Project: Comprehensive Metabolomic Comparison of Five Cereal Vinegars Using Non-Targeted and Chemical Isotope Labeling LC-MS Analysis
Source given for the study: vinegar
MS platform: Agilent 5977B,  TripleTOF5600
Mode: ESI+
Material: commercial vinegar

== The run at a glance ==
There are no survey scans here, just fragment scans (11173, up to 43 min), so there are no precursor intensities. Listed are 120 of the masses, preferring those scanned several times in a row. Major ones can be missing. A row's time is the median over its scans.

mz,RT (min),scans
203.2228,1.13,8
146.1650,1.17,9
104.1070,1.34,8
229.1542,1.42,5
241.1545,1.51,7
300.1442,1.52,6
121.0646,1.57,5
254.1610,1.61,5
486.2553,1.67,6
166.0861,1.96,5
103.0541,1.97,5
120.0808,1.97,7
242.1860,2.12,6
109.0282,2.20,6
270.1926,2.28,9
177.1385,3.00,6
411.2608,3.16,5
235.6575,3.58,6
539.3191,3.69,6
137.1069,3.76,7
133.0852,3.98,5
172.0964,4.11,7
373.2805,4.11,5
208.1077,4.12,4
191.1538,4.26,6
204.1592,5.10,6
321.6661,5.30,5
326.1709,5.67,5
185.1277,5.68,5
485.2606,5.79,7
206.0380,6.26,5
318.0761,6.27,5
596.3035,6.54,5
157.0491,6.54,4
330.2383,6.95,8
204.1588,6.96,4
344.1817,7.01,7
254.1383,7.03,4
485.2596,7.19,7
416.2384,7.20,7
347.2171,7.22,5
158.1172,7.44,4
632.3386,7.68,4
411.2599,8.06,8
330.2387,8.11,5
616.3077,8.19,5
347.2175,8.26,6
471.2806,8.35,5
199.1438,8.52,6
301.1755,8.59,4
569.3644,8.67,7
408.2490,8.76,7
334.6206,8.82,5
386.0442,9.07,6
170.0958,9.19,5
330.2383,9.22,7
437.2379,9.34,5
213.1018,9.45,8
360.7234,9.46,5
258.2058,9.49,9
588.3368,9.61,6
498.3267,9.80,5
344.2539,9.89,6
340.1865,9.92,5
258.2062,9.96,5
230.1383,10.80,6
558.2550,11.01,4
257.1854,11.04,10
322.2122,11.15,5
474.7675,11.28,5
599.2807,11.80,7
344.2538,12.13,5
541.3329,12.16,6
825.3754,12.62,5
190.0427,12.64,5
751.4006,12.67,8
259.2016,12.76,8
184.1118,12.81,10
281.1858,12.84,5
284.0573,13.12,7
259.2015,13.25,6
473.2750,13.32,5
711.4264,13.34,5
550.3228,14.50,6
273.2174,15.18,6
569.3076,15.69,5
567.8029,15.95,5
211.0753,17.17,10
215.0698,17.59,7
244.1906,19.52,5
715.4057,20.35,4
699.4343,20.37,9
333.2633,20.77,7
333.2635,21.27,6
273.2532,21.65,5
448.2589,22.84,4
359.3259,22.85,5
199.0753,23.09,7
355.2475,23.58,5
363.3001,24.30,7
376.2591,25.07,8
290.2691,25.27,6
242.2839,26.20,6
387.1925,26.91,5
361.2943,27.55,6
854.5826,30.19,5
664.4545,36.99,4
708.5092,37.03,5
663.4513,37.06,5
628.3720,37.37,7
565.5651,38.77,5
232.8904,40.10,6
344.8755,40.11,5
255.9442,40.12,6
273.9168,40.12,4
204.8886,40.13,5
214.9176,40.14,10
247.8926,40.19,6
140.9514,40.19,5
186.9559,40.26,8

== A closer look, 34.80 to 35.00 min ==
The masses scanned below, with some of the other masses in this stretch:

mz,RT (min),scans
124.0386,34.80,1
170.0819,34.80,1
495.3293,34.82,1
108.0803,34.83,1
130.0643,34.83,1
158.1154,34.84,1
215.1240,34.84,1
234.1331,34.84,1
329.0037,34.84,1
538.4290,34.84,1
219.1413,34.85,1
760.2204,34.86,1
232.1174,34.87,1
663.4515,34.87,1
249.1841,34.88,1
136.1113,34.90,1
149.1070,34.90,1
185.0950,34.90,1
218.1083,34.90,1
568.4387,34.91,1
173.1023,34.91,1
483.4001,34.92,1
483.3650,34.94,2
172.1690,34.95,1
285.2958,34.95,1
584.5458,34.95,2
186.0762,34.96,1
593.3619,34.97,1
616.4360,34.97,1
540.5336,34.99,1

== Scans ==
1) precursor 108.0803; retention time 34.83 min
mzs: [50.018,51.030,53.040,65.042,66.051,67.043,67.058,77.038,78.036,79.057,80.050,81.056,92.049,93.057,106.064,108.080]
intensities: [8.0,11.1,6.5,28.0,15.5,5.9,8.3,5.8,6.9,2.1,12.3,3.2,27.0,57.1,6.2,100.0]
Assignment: Mass differences fit C2H4 to 80.050, CH5N to 77.038. Fragments with one fitting formula: 92.049 C6H6N+, 80.050 C5H6N+, 53.040 C4H5+.

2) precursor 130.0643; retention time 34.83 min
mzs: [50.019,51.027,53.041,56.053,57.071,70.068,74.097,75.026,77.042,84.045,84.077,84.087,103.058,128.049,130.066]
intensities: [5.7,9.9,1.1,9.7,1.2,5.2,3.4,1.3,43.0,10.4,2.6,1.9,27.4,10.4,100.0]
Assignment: Best ion formula, uncertain: C9H8N+. The call may need more than this one scan.

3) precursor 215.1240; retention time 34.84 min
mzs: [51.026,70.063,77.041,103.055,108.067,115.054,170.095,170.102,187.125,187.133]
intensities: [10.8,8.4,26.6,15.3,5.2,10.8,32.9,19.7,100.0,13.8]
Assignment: Mass differences fit CH3NO to 170.102.

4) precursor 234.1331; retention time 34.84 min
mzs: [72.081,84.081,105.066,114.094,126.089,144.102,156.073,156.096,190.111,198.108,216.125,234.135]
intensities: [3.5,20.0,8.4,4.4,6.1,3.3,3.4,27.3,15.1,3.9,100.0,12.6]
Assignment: Best ion formula, uncertain: C10H20NO5+. The call may need more than this one scan.

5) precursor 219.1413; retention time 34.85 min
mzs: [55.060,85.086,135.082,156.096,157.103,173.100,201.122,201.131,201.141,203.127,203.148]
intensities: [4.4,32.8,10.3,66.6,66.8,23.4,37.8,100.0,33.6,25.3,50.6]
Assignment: Mass differences fit H2O to 201.131, C2H6O to 173.100.

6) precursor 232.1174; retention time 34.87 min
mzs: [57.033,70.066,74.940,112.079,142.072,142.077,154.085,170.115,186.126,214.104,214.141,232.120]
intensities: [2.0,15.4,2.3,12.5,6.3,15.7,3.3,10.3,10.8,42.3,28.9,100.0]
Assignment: Best ion formula, uncertain: C10H18NO5+. The call may need more than this one scan.

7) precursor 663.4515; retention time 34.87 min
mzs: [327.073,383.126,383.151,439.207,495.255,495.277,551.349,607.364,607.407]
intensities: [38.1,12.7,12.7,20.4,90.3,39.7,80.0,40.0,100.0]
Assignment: Best ion formula, uncertain: C42H64O4P+. The call may need more than this one scan.

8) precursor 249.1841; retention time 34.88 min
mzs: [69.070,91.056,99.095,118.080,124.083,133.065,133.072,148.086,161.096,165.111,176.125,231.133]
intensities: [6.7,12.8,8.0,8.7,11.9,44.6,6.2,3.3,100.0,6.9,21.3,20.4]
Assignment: Best ion formula, uncertain: C16H25O2+. The call may need more than this one scan. Estimated probability 0.80.
Annotated peaks: 69.070: C5H9+; 133.065: C9H9O+; 161.096: C11H13O+ (loss of C5H12O)

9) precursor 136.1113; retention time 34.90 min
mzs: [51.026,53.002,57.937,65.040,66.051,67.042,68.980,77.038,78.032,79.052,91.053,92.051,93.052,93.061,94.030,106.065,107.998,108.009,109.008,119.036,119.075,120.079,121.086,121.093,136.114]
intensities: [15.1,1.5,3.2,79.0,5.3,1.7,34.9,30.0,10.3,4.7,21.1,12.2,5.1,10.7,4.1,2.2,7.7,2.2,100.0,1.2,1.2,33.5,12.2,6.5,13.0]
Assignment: The ion is C9H14N+.

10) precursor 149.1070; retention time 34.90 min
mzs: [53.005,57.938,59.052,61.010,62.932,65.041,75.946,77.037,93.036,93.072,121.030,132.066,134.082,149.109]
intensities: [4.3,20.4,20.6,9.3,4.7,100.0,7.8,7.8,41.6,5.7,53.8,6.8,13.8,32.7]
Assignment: Fragments with one fitting formula: 134.082 C5H12NO3+.

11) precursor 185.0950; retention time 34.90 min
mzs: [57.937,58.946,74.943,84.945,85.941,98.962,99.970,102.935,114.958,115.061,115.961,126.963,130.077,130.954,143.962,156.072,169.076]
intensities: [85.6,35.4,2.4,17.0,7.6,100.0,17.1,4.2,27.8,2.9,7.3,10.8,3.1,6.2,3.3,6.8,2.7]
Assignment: Likely inorganic or metal-containing ion. Estimated probability 0.80.

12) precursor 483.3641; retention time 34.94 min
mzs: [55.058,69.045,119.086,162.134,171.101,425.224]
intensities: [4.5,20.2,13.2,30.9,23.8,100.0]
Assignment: Fragments with one fitting formula: 119.086 C9H11+, 69.045 C3H5N2+.

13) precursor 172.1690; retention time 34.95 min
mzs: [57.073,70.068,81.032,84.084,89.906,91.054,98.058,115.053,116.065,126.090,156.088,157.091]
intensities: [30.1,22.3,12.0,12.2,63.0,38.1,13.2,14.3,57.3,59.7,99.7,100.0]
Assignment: Best ion formula, uncertain: C10H22NO+. Some main peaks are unassigned, so the spectrum may be mixed.

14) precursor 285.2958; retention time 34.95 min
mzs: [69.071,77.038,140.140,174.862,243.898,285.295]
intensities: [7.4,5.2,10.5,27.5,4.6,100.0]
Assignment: Fragments with one fitting formula: 77.038 C6H5+, 69.071 C5H9+.

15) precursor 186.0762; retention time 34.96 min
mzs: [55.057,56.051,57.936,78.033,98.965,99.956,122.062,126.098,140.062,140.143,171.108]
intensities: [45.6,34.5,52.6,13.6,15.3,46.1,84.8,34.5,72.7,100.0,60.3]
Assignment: Mass differences fit CH2O2 + H2O to 122.062.

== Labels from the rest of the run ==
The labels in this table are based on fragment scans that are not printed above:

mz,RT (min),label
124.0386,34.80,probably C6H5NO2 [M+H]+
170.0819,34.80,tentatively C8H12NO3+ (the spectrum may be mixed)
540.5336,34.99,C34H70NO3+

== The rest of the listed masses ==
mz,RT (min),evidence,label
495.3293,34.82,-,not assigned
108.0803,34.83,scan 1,not assigned
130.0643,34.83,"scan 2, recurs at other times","tentatively C9H8N+ (perhaps background, or a peak's tail)"
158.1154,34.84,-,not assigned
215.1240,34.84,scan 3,not assigned
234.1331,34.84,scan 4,tentatively C10H20NO5+
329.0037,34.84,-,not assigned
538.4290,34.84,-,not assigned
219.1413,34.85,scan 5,not assigned
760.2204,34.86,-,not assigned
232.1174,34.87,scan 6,tentatively C10H18NO5+
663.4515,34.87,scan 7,tentatively C42H64O4P+
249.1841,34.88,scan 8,tentatively C16H25O2+
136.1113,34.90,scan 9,probably C9H14N+
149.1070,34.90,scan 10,not assigned
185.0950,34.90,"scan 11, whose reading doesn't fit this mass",not assigned
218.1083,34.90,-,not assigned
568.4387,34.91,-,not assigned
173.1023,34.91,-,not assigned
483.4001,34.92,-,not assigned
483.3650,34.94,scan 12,not assigned
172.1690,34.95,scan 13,tentatively C10H22NO+ (the spectrum may be mixed)
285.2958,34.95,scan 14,not assigned
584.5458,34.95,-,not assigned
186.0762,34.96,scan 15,not assigned
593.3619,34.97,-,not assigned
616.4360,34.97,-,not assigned